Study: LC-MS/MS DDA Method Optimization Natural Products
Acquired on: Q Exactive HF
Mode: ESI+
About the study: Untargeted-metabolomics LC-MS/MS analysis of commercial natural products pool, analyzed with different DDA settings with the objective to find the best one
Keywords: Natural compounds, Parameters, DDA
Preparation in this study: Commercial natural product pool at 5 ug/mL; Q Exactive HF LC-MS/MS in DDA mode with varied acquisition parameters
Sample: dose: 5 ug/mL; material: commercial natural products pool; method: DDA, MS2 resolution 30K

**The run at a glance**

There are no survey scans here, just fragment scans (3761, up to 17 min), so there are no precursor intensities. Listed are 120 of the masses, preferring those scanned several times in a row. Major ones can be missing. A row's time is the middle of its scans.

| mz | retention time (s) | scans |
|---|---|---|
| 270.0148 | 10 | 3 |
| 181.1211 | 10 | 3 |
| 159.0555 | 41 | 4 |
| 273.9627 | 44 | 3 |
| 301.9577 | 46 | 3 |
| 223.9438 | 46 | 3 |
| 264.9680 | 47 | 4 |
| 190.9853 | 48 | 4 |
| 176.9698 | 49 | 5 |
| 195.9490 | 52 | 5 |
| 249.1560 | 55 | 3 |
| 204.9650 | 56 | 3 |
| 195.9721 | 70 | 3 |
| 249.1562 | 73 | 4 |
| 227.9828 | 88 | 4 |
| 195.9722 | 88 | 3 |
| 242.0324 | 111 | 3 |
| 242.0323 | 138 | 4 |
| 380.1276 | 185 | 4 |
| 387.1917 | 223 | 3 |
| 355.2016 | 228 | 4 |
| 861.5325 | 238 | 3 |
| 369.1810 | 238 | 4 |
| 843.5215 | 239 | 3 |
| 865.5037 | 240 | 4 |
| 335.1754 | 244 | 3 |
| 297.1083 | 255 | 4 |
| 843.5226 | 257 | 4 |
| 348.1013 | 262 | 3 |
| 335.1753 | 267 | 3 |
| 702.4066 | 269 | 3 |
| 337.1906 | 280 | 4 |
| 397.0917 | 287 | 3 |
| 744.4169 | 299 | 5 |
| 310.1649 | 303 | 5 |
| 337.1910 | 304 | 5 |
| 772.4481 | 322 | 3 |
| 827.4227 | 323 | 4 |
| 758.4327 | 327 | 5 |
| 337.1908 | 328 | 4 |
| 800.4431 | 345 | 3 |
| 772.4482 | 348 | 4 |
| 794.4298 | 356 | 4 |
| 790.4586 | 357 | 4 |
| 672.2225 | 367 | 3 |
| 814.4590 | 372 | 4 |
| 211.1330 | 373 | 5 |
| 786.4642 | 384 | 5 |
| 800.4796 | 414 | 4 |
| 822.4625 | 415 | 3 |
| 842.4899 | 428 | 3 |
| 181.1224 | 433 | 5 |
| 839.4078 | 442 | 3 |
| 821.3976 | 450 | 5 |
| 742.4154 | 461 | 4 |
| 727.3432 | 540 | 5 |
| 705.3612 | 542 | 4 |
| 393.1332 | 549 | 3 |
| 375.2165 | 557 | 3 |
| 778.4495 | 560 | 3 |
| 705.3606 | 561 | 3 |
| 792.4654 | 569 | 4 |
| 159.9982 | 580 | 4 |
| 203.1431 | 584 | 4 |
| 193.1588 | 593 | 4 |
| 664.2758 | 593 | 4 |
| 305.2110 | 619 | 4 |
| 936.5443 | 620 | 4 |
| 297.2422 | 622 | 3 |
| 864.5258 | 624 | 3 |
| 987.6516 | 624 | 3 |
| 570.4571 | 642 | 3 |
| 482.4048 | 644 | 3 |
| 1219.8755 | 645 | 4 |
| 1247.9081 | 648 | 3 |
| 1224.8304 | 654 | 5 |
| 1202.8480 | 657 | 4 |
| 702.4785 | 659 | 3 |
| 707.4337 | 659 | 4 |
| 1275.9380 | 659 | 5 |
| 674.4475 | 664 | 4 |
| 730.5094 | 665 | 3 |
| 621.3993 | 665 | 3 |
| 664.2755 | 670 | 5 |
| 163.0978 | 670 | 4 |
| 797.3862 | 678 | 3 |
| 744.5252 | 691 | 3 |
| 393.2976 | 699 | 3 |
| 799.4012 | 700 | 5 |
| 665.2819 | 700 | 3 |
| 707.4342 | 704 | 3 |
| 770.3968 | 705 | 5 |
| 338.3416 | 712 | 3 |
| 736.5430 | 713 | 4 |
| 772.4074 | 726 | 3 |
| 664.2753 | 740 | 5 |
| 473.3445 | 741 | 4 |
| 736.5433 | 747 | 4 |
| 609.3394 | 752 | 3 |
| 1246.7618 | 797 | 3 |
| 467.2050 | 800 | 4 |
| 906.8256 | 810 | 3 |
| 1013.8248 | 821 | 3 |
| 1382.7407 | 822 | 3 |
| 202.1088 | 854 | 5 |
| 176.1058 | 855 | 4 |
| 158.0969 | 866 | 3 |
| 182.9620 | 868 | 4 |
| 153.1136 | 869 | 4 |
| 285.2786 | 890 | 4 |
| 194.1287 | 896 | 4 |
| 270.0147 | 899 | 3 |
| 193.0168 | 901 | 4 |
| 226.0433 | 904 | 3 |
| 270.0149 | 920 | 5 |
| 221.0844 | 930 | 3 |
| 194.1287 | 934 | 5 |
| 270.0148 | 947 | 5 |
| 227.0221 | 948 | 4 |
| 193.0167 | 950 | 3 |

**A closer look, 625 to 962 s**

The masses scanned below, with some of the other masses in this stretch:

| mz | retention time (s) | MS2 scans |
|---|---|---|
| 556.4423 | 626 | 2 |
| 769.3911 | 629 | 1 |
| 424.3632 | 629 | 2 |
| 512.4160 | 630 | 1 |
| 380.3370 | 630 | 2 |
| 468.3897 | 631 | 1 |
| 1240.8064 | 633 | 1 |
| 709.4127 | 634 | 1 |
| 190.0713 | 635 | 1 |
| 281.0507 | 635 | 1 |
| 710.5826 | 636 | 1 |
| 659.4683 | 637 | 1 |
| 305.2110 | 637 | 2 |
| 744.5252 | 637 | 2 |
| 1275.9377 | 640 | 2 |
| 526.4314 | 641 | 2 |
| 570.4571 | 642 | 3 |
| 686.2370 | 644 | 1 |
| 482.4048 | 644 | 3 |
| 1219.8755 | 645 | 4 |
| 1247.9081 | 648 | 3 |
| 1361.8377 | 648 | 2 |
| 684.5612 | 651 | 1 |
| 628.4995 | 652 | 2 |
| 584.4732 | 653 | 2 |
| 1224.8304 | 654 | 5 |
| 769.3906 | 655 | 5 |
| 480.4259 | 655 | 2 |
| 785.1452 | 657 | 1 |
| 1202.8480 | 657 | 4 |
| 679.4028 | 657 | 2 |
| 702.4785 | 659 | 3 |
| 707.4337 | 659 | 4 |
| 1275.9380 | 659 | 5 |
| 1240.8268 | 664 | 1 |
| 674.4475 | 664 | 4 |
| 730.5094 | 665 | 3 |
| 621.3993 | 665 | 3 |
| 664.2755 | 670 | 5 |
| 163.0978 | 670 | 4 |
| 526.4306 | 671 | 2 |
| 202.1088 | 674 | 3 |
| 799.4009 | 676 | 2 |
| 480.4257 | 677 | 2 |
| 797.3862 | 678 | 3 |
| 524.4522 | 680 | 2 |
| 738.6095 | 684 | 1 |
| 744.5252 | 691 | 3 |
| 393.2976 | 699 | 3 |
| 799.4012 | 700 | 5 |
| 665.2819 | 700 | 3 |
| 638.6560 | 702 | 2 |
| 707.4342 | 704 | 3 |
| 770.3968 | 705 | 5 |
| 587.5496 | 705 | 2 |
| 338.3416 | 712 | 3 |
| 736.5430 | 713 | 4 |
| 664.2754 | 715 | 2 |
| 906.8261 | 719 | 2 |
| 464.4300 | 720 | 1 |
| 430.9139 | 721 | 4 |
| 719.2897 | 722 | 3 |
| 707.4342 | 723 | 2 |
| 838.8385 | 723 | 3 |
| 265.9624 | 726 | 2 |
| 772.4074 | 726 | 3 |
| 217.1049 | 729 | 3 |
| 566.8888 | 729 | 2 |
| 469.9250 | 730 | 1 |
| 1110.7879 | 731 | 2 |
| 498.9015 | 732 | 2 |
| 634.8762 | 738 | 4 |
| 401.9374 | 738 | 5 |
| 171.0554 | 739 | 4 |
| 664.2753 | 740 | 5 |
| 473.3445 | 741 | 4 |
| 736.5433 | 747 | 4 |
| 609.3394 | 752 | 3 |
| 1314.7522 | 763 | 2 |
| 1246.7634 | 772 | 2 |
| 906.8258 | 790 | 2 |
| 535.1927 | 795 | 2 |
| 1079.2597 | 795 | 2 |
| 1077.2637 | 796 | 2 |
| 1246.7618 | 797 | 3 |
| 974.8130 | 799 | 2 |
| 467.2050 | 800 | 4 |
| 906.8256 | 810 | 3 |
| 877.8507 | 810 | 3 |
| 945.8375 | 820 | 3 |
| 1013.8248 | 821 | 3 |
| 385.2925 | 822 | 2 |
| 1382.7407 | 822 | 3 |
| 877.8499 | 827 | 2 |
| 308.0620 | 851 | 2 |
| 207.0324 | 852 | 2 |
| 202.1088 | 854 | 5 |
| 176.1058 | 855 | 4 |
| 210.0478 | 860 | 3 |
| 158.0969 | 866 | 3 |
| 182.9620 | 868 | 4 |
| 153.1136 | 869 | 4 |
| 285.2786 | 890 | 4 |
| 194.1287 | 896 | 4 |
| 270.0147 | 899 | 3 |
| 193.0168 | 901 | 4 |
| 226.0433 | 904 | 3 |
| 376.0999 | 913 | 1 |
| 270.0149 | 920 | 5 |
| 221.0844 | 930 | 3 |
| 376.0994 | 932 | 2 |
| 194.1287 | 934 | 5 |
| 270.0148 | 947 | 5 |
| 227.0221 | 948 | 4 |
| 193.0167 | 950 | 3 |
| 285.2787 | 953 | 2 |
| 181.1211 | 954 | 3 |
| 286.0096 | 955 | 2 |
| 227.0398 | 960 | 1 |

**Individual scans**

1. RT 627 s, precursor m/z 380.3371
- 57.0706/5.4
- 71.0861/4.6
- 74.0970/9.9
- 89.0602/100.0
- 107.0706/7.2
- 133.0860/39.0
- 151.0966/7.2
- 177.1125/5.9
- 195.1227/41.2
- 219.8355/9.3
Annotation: Likely 3,6,9,12-Tetraoxatetracosan-1-ol, CCCCCCCCCCCCOCCOCCOCCOCCO or a close isomer (C20H42O5, [M+NH4]+). Likely class: Organooxygen compounds.
Annotated peaks: 195.1227 = C8H19O5+ | 151.0966 = C6H15O4+ | 107.0706 = C4H11O3+ | 71.0861 = C5H11+ | 57.0706 = C4H9+

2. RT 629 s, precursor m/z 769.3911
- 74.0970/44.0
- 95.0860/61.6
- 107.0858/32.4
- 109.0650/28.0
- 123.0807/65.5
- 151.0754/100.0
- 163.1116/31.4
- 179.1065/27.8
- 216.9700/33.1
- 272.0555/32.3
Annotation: Likely formula C41H56N2O12 ([M+H]+, ion C41H57N2O12+).
Structure candidates for C41H56N2O12 [M+H]+, most likely first: CCN(CC)C(=O)COc1cc2c(O)c3c(O)c(C)c4c(c13)C(=O)C(C)(OC=CC(OC)C(C)C(O)C(C)C(O)C(C)C(O)C(C)C=CC=C(C)C(=O)N2)O4: 29% | CCCNCc1c2c(O)c3c(O)c(C)c4c(c3c1O)C(=O)C(C)(OC=CC(OC)C(C)C(OC(C)=O)C(C)C(O)C(C)C(O)C(C)C=CC=C(C)C(=O)N2)O4: 7% | something else: 64%
Annotated peaks: 272.0555 = C14H10NO5+ | 179.1065 = C11H15O2+ | 163.1116 = C11H15O+ | 151.0754 = C9H11O2+ | 123.0807 = C8H11O+ | 109.0650 = C7H9O+ | 107.0858 = C8H11+ | 95.0860 = C7H11+ | 74.0970 = C4H12N+

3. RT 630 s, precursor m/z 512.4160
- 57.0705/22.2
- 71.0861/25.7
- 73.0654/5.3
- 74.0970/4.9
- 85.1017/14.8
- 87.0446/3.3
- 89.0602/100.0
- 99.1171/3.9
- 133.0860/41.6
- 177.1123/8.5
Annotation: [M+NH4]+ of C26H54O8; a weak lead is Dodecylheptaglycol, CCCCCCCCCCCCOCCOCCOCCOCCOCCOCCOCCO or something close to it. Likely class: Organooxygen compounds.
Annotated peaks: 177.1123 = C8H17O4+ | 133.0860 = C6H13O3+ | 89.0602 = C4H9O2+ | 85.1017 = C6H13+ | 73.0654 = C4H9O+ | 71.0861 = C5H11+ | 57.0705 = C4H9+

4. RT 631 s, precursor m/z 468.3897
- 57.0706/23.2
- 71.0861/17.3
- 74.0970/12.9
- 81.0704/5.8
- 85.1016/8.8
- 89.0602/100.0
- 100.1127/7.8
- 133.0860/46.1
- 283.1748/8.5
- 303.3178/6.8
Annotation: [M+NH4]+ of C24H50O7; a weak lead is Hexaethylene glycol monododecyl ether, CCCCCCCCCCCCOCCOCCOCCOCCOCCOCCO or something close to it. Likely class: Organooxygen compounds.
Annotated peaks: 283.1748 = C12H27O7+ | 85.1016 = C6H13+ | 81.0704 = C6H9+ | 71.0861 = C5H11+ | 57.0706 = C4H9+

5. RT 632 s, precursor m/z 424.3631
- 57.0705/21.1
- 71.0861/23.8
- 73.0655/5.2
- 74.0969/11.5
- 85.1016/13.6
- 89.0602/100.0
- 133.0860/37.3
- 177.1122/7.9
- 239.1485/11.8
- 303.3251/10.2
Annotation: [M+NH4]+ of C22H46O6; a weak lead is Laureth-5, CCCCCCCCCCCCOCCOCCOCCOCCOCCO or something close to it. Likely class: Organooxygen compounds.
Annotated peaks: 239.1485 = C10H23O6+ | 85.1016 = C6H13+ | 73.0655 = C4H9O+ | 71.0861 = C5H11+ | 57.0705 = C4H9+

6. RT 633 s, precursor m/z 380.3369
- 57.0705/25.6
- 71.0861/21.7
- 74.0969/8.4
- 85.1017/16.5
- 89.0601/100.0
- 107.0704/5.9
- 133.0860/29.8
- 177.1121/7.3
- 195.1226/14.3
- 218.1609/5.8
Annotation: Likely 3,6,9,12-Tetraoxatetracosan-1-ol, CCCCCCCCCCCCOCCOCCOCCOCCO or a close isomer (C20H42O5, [M+NH4]+). Likely class: Organooxygen compounds.
Annotated peaks: 195.1226 = C8H19O5+ | 107.0704 = C4H11O3+ | 85.1017 = C6H13+ | 71.0861 = C5H11+ | 57.0705 = C4H9+

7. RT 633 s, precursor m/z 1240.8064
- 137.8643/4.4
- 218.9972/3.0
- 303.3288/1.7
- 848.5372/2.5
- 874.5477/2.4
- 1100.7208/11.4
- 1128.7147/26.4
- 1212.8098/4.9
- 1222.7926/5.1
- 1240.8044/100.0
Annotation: [M+K]+ of C62H111N11O12; a weak lead is CC=CCC(C)C(O)C1C(=O)NC(CC)C(=O)N(C)CC(=O)N(C)C(CC(C)C)C(=O)NC(C(C)C)C(=O)N(C)C(CC(C)C)C(=O)NC(C)C(=O)NC(C)C(=O)N(C)C(CC(C)C)C(=O)N(CC)C(C(C)C)C(=O)N(C)C(C(C)C)C(=O)N1C or something close to it. Likely class: Peptidomimetics.
Annotated peaks: 1240.8044 = C62H111KN11O12+ precursor | 1222.7926 = C62H109KN11O11+ (loss of H2O) | 1212.8098 = C61H111KN11O11+ (loss of CO) | 1128.7147 = C55H99KN11O11+ | 1100.7208 = C54H99KN11O10+

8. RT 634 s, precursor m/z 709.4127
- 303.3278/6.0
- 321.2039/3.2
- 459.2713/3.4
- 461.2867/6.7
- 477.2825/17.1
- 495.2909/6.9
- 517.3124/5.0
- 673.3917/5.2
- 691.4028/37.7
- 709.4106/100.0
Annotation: [M+Na]+ of C36H62O12; a weak lead is CCC1(C2OC(C3OC(O)(CO)C(C)C(O)C3C)CC2C)CCC(C2(C)CCC3(CC(O)C(C)C(C(C)C(OC)C(C)C(=O)O)O3)O2)O1 or something close to it.
Structure candidates for C36H62O12 [M+Na]+, most likely first: CCC1(C2OC(C3OC(O)(CO)C(C)C(O)C3C)CC2C)CCC(C2(C)CCC3(CC(O)C(C)C(C(C)C(OC)C(C)C(=O)O)O3)O2)O1: 11% | CCC1(C2OC(C3OC(O)(CO)C(C)CC3C)CC2C)CCC(C2(CO)CCC3(CC(O)C(C)C(C(C)C(OC)C(C)C(=O)O)O3)O2)O1 (in silico): 4% | CCC1(C2OC(C3OC(O)(CO)C(C)CC3C)CC2C)CCC(C2(C)CCC3(OC(C(C)C(OC)C(C)C(=O)O)C(C)C(O)C3O)O2)O1 (in silico): 3% | something else: 82%
Annotated peaks: 709.4106 = C36H62NaO12+ precursor | 691.4028 = C36H60NaO11+ (loss of H2O) | 477.2825 = C25H42NaO7+ | 461.2867 = C25H42NaO6+ | 459.2713 = C25H40NaO6+ | 321.2039 = C17H30NaO4+

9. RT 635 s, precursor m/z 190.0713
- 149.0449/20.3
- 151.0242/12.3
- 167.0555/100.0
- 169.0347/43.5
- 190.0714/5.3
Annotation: Reads as siloxane background ion.

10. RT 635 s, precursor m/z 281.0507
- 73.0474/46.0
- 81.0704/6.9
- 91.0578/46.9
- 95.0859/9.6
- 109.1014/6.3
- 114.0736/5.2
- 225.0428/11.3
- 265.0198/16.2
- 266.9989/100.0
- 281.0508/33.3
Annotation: Reads as siloxane background ion.

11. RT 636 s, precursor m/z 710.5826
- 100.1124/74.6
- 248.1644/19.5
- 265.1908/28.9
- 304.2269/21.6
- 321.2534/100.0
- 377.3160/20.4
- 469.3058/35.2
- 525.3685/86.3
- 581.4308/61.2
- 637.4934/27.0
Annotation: Fragments with one fitting formula: 100.1124 C6H14N+. Formula: undetermined. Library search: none.

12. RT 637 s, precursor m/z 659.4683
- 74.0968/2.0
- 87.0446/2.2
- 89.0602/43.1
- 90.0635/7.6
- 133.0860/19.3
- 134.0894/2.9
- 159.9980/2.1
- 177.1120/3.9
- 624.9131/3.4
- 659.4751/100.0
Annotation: Fragments with one fitting formula: 133.0860 C6H13O3+, 89.0602 C4H9O2+, 87.0446 C4H7O2+. Commonly read as 133.0860 (polyethylene glycol unit), 89.0602 (polyethylene glycol unit), though other structures fit. Formula: undetermined. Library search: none.

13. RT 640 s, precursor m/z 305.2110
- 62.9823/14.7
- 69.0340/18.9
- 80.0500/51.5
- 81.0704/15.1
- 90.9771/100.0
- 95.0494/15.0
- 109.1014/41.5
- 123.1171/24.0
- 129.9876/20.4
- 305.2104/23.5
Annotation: Likely formula C19H28O3 ([M+H]+, ion C19H29O3+).

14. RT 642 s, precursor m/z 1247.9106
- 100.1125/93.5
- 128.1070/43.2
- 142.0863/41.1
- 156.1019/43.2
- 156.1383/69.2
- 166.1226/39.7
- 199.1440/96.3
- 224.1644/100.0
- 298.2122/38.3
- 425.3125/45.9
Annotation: Likely formula C64H115N11O12 ([M+NH4]+, ion C64H119N12O12+). Likely class: Peptidomimetics.
Structure candidates for C64H115N11O12 [M+NH4]+, most likely first: CC=CCC(C)C(O)C1C(=O)NC(CC)C(=O)N(C)CC(=O)N(C)C(CC(C)C)C(=O)NC(C(C)C)C(=O)N(C)C(CC(C)C)C(=O)NC(C(C)C)C(=O)NC(C)C(=O)N(C)C(CC(C)C)C(=O)N(C)C(CC(C)C)C(=O)N(C)C(C(C)C)C(=O)N1C: 19% | CC=CCC(C)C(O)C1C(=O)NC(CCC)C(=O)N(C)CC(=O)N(C)C(CC(C)C)C(=O)NC(CC(C)C)C(=O)N(C)C(CC(C)C)C(=O)NC(C)C(=O)NC(C)C(=O)N(C)C(CC(C)C)C(=O)N(C)C(CC(C)C)C(=O)N(C)C(C(C)C)C(=O)N1C: 3% | something else: 78%
Annotated peaks: 298.2122 = C15H28N3O3+ | 224.1644 = C13H22NO2+ | 199.1440 = C10H19N2O2+ | 166.1226 = C10H16NO+ | 156.1383 = C9H18NO+ | 156.1019 = C8H14NO2+ | 142.0863 = C7H12NO2+ | 128.1070 = C7H14NO+ | 100.1125 = C6H14N+

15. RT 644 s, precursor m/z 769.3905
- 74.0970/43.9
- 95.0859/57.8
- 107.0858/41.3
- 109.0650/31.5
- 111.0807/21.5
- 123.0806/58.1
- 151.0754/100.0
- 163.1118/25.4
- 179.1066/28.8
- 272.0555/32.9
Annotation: Likely formula C41H56N2O12 ([M+H]+, ion C41H57N2O12+).
Structure candidates for C41H56N2O12 [M+H]+, most likely first: CCN(CC)C(=O)COc1cc2c(O)c3c(O)c(C)c4c(c13)C(=O)C(C)(OC=CC(OC)C(C)C(O)C(C)C(O)C(C)C(O)C(C)C=CC=C(C)C(=O)N2)O4: 29% | CCCNCc1c2c(O)c3c(O)c(C)c4c(c3c1O)C(=O)C(C)(OC=CC(OC)C(C)C(OC(C)=O)C(C)C(O)C(C)C(O)C(C)C=CC=C(C)C(=O)N2)O4: 7% | something else: 64%
Annotated peaks: 272.0555 = C14H10NO5+ | 179.1066 = C11H15O2+ | 163.1118 = C11H15O+ | 151.0754 = C9H11O2+ | 123.0806 = C8H11O+ | 111.0807 = C7H11O+ | 109.0650 = C7H9O+ | 107.0858 = C8H11+ | 95.0859 = C7H11+ | 74.0970 = C4H12N+

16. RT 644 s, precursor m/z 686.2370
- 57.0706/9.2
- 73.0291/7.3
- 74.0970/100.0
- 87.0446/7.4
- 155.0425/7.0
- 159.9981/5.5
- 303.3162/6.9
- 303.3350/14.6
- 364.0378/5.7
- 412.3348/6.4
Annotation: Fragments with one fitting formula: 87.0446 C4H7O2+, 74.0970 C4H12N+. Formula: undetermined. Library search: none.

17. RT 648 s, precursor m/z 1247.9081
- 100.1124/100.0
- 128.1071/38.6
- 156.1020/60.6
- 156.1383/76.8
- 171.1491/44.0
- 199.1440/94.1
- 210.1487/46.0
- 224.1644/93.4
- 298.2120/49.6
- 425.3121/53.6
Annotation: Likely formula C64H115N11O12 ([M+NH4]+, ion C64H119N12O12+). Likely class: Peptidomimetics.
Structure candidates for C64H115N11O12 [M+NH4]+, most likely first: CC=CCC(C)C(O)C1C(=O)NC(CC)C(=O)N(C)CC(=O)N(C)C(CC(C)C)C(=O)NC(C(C)C)C(=O)N(C)C(CC(C)C)C(=O)NC(C(C)C)C(=O)NC(C)C(=O)N(C)C(CC(C)C)C(=O)N(C)C(CC(C)C)C(=O)N(C)C(C(C)C)C(=O)N1C: 19% | CC=CCC(C)C(O)C1C(=O)NC(CCC)C(=O)N(C)CC(=O)N(C)C(CC(C)C)C(=O)NC(CC(C)C)C(=O)N(C)C(CC(C)C)C(=O)NC(C)C(=O)NC(C)C(=O)N(C)C(CC(C)C)C(=O)N(C)C(CC(C)C)C(=O)N(C)C(C(C)C)C(=O)N1C: 3% | something else: 78%
Annotated peaks: 298.2120 = C15H28N3O3+ | 224.1644 = C13H22NO2+ | 210.1487 = C12H20NO2+ | 199.1440 = C10H19N2O2+ | 171.1491 = C9H19N2O+ | 156.1383 = C9H18NO+ | 156.1020 = C8H14NO2+ | 128.1071 = C7H14NO+ | 100.1124 = C6H14N+

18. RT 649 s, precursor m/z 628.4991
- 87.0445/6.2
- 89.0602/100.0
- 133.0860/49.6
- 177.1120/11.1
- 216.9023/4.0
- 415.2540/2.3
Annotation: [M+NH4]+ of C32H66O10; a weak lead is CCCCCCCCCCCCCCOCCOCCOCCOCCOCCOCCOCCOCCOCCO or something close to it. Likely class: Organooxygen compounds.
Annotated peaks: 177.1120 = C8H17O4+ | 133.0860 = C6H13O3+ | 89.0602 = C4H9O2+ | 87.0445 = C4H7O2+

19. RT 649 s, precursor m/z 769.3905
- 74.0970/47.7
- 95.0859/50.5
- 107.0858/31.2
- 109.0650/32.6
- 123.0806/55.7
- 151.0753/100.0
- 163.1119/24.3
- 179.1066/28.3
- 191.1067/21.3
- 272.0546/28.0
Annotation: Likely formula C41H56N2O12 ([M+H]+, ion C41H57N2O12+).
Structure candidates for C41H56N2O12 [M+H]+, most likely first: CCN(CC)C(=O)COc1cc2c(O)c3c(O)c(C)c4c(c13)C(=O)C(C)(OC=CC(OC)C(C)C(O)C(C)C(O)C(C)C(O)C(C)C=CC=C(C)C(=O)N2)O4: 29% | CCCNCc1c2c(O)c3c(O)c(C)c4c(c3c1O)C(=O)C(C)(OC=CC(OC)C(C)C(OC(C)=O)C(C)C(O)C(C)C(O)C(C)C=CC=C(C)C(=O)N2)O4: 7% | something else: 64%
Annotated peaks: 191.1067 = C12H15O2+ | 179.1066 = C11H15O2+ | 163.1119 = C11H15O+ | 151.0753 = C9H11O2+ | 123.0806 = C8H11O+ | 109.0650 = C7H9O+ | 107.0858 = C8H11+ | 95.0859 = C7H11+ | 74.0970 = C4H12N+

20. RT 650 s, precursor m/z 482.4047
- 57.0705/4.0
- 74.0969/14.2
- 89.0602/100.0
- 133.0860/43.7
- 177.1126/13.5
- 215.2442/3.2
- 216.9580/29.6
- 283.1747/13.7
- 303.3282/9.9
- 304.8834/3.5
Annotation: Likely formula C25H52O7 ([M+NH4]+, ion C25H56NO7+). Likely class: Organooxygen compounds.
Structure candidates for C25H52O7 [M+NH4]+, most likely first: CCCCCCCCCCCCCOCCOCCOCCOCCOCCOCCO: 21% | CCCCCCCCCCCC(C)OCCOCCOCCOCCOCCOCCO (in silico): 12% | CC(C)CCCCCCCCCCOCCOCCOCCOCCOCCOCCO: 3% | something else: 64%
Annotated peaks: 283.1747 = C12H27O7+ | 57.0705 = C4H9+

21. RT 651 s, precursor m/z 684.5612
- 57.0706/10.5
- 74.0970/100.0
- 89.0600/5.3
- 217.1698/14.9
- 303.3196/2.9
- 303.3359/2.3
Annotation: Fragments with one fitting formula: 89.0600 C4H9O2+, 74.0970 C4H12N+. Formula: undetermined. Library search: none.

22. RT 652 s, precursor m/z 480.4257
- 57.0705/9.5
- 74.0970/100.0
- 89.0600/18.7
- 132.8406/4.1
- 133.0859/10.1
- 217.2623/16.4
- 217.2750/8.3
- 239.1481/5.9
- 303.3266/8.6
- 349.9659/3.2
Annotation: Tentative composition C26H58NO6+. Likely class: Organooxygen compounds.
Annotated peaks: 57.0705 = C4H9+

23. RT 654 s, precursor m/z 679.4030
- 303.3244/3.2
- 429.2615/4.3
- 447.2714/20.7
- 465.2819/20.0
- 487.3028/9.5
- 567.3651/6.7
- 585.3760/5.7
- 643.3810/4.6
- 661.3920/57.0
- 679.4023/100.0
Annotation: [M+Na]+ of C35H60O11; a weak lead is Monensin B, COC(C(C)C(=O)O)C(C)C1OC2(CCC(C)(C3CCC(C)(C4OC(C5OC(O)(CO)C(C)CC5C)CC4C)O3)O2)CC(O)C1C or something close to it. Likely class: Fatty Acyls.
Structure candidates for C35H60O11 [M+Na]+, most likely first: Monensin B, COC(C(C)C(=O)O)C(C)C1OC2(CCC(C)(C3CCC(C)(C4OC(C5OC(O)(CO)C(C)CC5C)CC4C)O3)O2)CC(O)C1C: 43% | something else: 57%
Annotated peaks: 679.4023 = C35H60NaO11+ precursor | 661.3920 = C35H58NaO10+ (loss of H2O) | 585.3760 = C33H54NaO7+ (loss of C2H6O4) | 487.3028 = C27H44NaO6+ | 465.2819 = C24H42NaO7+ | 447.2714 = C24H40NaO6+ | 429.2615 = C24H38NaO5+

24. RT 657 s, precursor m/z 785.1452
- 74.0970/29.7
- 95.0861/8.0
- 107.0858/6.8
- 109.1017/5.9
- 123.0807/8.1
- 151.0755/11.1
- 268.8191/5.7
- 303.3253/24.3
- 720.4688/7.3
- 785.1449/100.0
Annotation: Fragments with one fitting formula: 151.0755 C9H11O2+, 123.0807 C8H11O+, 109.1017 C8H13+, 107.0858 C8H11+, 95.0861 C7H11+, 74.0970 C4H12N+. Formula: undetermined. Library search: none.

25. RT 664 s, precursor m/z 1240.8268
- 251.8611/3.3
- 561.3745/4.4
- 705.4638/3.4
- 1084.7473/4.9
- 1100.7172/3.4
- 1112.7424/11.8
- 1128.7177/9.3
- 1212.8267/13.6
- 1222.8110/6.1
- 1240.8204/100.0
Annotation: Tentative composition C62H111N11NaO13+.

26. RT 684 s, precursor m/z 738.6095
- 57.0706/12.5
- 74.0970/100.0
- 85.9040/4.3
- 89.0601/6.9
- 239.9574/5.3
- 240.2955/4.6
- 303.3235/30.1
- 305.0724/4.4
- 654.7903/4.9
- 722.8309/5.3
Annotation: Fragments with one fitting formula: 89.0601 C4H9O2+, 74.0970 C4H12N+. Formula: undetermined. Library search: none.

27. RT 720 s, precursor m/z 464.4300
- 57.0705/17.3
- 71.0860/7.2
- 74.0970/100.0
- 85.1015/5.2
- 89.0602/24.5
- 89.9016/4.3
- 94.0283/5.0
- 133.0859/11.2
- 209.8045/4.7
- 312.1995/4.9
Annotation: Ion formula C26H58NO5+; adduct and structure open. Likely class: Organooxygen compounds. A better scan would help confirm this.
Annotated peaks: 85.1015 = C6H13+ | 71.0860 = C5H11+ | 57.0705 = C4H9+

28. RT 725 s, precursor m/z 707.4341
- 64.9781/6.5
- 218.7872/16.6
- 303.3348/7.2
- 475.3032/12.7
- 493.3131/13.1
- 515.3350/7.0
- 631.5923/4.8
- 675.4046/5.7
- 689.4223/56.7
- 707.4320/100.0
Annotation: [M+Na]+ of C37H64O11; a weak lead is CCC1(C2CCC(CC)(C3OC(C4OC(O)(CO)C(C)CC4C)CC3C)O2)CCC2(CC(O)C(C)C(C(C)C(OC)C(C)C(=O)O)O2)O1 or something close to it. Likely class: Fatty Acyls. A better scan would help confirm this.
Structure candidates for C37H64O11 [M+Na]+, most likely first: CCC1(C2CCC(CC)(C3OC(C4OC(O)(CO)C(C)CC4C)CC3C)O2)CCC2(CC(O)C(C)C(C(C)C(OC)C(C)C(=O)O)O2)O1: 15% | Kijimicin, CCC(O)C1(C)CC(C)C(O)(C2CC(C)C(C3(C)CCC(C4CCC5(O4)OC(C(C)C(OC)C(C)C(=O)O)C(C)C(OC)C5C)O3)O2)O1: 6% | CCC1(C2OC(C3OC(O)(CO)C(C)CC3C)CC2C)CCC(C2(C)CCC3(CC(O)C(C)C(C(C)C(CCCC(=O)O)OC)O3)O2)O1: 5% | CCC(C(=O)O)C(OC)C(C)C1OC2(CCC(C)(C3CCC(CC)(C4OC(C5OC(O)(CO)C(C)CC5C)CC4C)O3)O2)CC(O)C1C: 4% | something else: 70%
Annotated peaks: 707.4320 = C37H64NaO11+ precursor | 689.4223 = C37H62NaO10+ (loss of H2O) | 515.3350 = C29H48NaO6+ | 493.3131 = C26H46NaO7+ | 475.3032 = C26H44NaO6+

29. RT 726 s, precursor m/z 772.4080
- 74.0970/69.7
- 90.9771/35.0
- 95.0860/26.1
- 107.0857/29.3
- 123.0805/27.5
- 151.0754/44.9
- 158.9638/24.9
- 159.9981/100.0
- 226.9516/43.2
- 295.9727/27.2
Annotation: Fragments with one fitting formula: 123.0805 C8H11O+, 107.0857 C8H11+, 95.0860 C7H11+, 74.0970 C4H12N+. Formula: undetermined. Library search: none.

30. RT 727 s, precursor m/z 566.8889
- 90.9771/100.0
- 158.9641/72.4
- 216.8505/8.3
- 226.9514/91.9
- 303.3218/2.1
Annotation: Reads as salt cluster ion.

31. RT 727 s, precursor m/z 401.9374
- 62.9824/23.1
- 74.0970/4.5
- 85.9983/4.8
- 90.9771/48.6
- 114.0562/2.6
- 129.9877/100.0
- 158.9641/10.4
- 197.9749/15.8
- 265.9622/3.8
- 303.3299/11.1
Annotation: Reads as inorganic or metal-containing ion.

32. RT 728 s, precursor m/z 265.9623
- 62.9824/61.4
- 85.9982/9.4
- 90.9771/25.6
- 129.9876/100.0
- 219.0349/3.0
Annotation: Reads as inorganic or metal-containing ion.

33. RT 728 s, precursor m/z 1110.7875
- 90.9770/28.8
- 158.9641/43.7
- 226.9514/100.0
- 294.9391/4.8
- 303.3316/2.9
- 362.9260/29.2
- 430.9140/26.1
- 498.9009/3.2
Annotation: Reads as salt cluster ion.

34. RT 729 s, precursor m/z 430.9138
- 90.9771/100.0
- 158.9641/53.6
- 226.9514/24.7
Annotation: Reads as salt cluster ion.

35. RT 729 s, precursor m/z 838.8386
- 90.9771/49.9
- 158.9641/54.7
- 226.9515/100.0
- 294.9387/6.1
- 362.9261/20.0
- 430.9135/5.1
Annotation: Reads as salt cluster ion. A better scan would help confirm this.

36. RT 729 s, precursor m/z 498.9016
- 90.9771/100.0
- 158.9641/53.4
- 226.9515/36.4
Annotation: Reads as salt cluster ion.

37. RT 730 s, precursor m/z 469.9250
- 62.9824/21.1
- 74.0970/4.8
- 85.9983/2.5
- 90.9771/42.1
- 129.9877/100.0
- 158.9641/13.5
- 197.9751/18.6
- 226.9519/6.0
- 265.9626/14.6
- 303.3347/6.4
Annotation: Reads as inorganic or metal-containing ion.

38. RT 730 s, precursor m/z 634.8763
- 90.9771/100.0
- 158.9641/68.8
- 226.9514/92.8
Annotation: Reads as salt cluster ion.

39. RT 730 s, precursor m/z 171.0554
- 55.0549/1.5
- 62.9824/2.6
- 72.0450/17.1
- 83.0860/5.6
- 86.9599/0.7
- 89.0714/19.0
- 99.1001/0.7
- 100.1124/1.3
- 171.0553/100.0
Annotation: Fragments with one fitting formula: 89.0714 C3H9N2O+. Formula: undetermined. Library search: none.

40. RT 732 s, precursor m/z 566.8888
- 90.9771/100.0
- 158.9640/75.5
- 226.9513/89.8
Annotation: Reads as salt cluster ion.

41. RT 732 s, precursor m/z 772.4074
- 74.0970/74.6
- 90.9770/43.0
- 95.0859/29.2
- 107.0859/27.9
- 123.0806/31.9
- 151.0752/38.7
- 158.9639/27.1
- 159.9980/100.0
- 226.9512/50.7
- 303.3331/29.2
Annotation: Fragments with one fitting formula: 123.0806 C8H11O+, 107.0859 C8H11+, 95.0859 C7H11+, 74.0970 C4H12N+. Formula: undetermined. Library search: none.

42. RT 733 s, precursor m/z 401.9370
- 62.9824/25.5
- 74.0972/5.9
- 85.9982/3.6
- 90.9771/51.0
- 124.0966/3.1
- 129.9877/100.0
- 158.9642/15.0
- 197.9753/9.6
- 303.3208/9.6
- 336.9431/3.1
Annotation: Reads as inorganic or metal-containing ion.

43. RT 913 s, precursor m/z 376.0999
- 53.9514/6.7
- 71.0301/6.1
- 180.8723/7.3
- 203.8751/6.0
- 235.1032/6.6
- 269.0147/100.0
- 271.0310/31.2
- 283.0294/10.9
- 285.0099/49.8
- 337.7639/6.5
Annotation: Ranked ion formulas (unconfirmed): C22H16ClFN3+, score 0.18. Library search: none.

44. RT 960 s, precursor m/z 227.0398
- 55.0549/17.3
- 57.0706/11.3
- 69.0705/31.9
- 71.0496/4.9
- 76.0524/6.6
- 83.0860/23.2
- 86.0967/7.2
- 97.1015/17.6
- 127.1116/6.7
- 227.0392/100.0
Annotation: Formula: undetermined. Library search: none.

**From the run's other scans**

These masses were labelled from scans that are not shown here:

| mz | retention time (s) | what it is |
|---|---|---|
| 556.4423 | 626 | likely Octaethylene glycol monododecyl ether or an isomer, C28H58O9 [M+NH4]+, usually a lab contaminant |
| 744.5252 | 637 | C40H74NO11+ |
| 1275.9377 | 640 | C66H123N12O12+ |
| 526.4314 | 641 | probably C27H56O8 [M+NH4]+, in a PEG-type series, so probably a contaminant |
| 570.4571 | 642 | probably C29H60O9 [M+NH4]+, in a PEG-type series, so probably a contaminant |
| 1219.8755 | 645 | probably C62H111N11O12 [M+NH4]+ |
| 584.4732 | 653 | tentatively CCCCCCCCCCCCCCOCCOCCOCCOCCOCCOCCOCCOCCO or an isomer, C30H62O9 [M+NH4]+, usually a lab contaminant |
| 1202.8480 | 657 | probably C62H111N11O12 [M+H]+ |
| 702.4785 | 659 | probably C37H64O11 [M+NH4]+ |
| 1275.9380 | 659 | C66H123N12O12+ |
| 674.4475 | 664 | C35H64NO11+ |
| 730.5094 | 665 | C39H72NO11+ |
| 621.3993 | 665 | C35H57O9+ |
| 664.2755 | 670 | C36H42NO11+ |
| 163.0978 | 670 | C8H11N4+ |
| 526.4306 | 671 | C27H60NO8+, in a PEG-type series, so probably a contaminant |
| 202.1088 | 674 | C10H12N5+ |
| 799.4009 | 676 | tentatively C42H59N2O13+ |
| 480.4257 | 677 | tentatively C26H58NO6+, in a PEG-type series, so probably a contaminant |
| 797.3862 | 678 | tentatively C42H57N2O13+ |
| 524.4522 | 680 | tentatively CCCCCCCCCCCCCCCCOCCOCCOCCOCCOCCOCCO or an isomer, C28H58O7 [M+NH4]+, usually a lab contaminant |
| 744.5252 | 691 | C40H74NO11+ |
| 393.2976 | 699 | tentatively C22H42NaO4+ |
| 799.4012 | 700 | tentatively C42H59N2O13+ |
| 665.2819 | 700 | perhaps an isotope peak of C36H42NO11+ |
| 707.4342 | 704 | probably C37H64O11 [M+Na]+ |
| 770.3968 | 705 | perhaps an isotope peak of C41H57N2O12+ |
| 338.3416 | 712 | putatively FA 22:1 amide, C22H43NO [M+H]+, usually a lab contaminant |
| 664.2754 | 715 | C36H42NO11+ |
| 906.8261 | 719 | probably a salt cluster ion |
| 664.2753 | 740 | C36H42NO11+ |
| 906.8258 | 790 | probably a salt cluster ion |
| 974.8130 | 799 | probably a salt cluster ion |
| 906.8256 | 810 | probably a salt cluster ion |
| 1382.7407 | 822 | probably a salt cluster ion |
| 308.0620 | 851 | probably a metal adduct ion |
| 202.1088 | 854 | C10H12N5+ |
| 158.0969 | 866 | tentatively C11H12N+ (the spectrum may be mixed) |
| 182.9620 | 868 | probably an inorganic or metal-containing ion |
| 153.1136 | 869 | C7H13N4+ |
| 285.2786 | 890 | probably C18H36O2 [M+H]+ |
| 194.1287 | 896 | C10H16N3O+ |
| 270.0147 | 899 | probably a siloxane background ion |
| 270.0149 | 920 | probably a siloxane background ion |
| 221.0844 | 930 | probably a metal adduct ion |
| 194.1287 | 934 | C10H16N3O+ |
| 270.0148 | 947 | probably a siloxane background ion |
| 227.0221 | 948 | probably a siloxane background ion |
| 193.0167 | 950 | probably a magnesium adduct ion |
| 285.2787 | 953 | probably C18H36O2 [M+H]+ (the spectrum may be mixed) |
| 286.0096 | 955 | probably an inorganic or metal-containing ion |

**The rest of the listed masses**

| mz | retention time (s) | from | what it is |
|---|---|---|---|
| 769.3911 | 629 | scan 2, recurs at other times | probably C41H56N2O12 [M+H]+ (perhaps background, or a peak's tail) |
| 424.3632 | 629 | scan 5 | tentatively Laureth-5 or an isomer, C22H46O6 [M+NH4]+, usually a lab contaminant |
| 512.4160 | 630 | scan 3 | tentatively Dodecylheptaglycol or an isomer, C26H54O8 [M+NH4]+, usually a lab contaminant |
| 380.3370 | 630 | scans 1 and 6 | likely 3,6,9,12-Tetraoxatetracosan-1-ol or an isomer, C20H42O5 [M+NH4]+, usually a lab contaminant |
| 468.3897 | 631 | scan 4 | tentatively Hexaethylene glycol monododecyl ether or an isomer, C24H50O7 [M+NH4]+, usually a lab contaminant |
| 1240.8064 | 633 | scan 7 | tentatively CC=CCC(C)C(O)C1C(=O)NC(CC)C(=O)N(C)CC(=O)N(C)C(CC(C)C)C(=O)NC(C(C)C)C(=O)N(C)C(CC(C)C)C(=O)NC(C)C(=O)NC(C)C(=O)N(C)C(CC(C)C)C(=O)N(CC)C(C(C)C)C(=O)N(C)C(C(C)C)C(=O)N1C or an isomer, C62H111N11O12 [M+K]+ |
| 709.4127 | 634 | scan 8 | tentatively CCC1(C2OC(C3OC(O)(CO)C(C)C(O)C3C)CC2C)CCC(C2(C)CCC3(CC(O)C(C)C(C(C)C(OC)C(C)C(=O)O)O3)O2)O1 or an isomer, C36H62O12 [M+Na]+ |
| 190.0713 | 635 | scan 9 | probably a siloxane background ion |
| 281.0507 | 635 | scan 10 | probably a siloxane background ion |
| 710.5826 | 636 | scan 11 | unknown |
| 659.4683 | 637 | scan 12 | unknown |
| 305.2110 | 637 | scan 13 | probably C19H28O3 [M+H]+ |
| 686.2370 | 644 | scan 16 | unknown |
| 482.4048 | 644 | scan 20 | probably C25H52O7 [M+NH4]+, in a PEG-type series, so probably a contaminant |
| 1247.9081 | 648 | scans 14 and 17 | probably C64H115N11O12 [M+NH4]+ |
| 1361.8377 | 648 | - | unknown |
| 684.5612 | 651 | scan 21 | unknown |
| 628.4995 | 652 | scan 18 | tentatively CCCCCCCCCCCCCCOCCOCCOCCOCCOCCOCCOCCOCCOCCO or an isomer, C32H66O10 [M+NH4]+, usually a lab contaminant |
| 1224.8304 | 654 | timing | probably [M+Na]+ of the molecule that gives 1202.8480 (C62H111N11O12) |
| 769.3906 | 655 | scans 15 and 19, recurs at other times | probably C41H56N2O12 [M+H]+ (perhaps background, or a peak's tail) |
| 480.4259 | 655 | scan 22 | tentatively C26H58NO6+, in a PEG-type series, so probably a contaminant |
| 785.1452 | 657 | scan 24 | unknown |
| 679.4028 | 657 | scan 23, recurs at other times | tentatively Monensin B or an isomer, C35H60O11 [M+Na]+ (perhaps background, or a peak's tail) |
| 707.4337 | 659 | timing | probably [M+Na]+ of the molecule that gives 702.4785 (C37H64O11) |
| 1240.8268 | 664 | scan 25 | tentatively C62H111N11NaO13+ |
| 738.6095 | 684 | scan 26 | unknown |
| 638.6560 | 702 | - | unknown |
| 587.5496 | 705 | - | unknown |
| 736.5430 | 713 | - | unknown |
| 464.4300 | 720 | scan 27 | probably C26H58NO5+ |
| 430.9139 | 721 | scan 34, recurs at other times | probably a salt cluster ion (perhaps background, or a peak's tail) |
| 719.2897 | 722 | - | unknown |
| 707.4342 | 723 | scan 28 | tentatively CCC1(C2CCC(CC)(C3OC(C4OC(O)(CO)C(C)CC4C)CC3C)O2)CCC2(CC(O)C(C)C(C(C)C(OC)C(C)C(=O)O)O2)O1 or an isomer, C37H64O11 [M+Na]+ |
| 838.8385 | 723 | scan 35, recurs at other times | probably a salt cluster ion (perhaps background, or a peak's tail) |
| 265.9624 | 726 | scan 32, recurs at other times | probably an inorganic or metal-containing ion (perhaps background, or a peak's tail) |
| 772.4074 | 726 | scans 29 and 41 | unknown |
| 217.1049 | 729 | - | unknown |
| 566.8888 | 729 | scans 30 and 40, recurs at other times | probably a salt cluster ion (perhaps background, or a peak's tail) |
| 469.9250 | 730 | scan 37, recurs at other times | probably an inorganic or metal-containing ion (perhaps background, or a peak's tail) |
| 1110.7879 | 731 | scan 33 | probably a salt cluster ion |
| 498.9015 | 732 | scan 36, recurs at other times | probably a salt cluster ion (perhaps background, or a peak's tail) |
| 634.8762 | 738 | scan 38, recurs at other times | probably a salt cluster ion (perhaps background, or a peak's tail) |
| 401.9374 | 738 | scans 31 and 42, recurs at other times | probably an inorganic or metal-containing ion (perhaps background, or a peak's tail) |
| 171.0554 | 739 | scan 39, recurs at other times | unknown (perhaps background, or a peak's tail) |
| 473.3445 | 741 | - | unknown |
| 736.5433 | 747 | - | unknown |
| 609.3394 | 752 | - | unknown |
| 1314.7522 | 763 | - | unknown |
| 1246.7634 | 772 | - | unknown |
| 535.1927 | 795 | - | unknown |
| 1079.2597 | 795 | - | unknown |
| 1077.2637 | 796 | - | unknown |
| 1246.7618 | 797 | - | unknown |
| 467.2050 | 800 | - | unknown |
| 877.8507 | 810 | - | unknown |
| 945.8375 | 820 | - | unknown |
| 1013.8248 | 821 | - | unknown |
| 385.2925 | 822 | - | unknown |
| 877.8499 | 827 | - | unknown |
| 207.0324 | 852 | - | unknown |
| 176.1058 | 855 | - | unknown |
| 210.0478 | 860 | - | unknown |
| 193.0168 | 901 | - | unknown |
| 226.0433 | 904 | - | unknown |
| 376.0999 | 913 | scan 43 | unknown |
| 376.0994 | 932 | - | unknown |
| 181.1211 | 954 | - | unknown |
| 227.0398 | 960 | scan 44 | unknown |

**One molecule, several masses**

- At 657 s, 2 masses probably come from one molecule, C62H111N11O12: 1202.8480 [M+H]+ and 1224.8304 [M+Na]+.
- At 659 s, 2 masses probably come from one molecule, C37H64O11: 702.4785 [M+NH4]+ and 707.4337 [M+Na]+.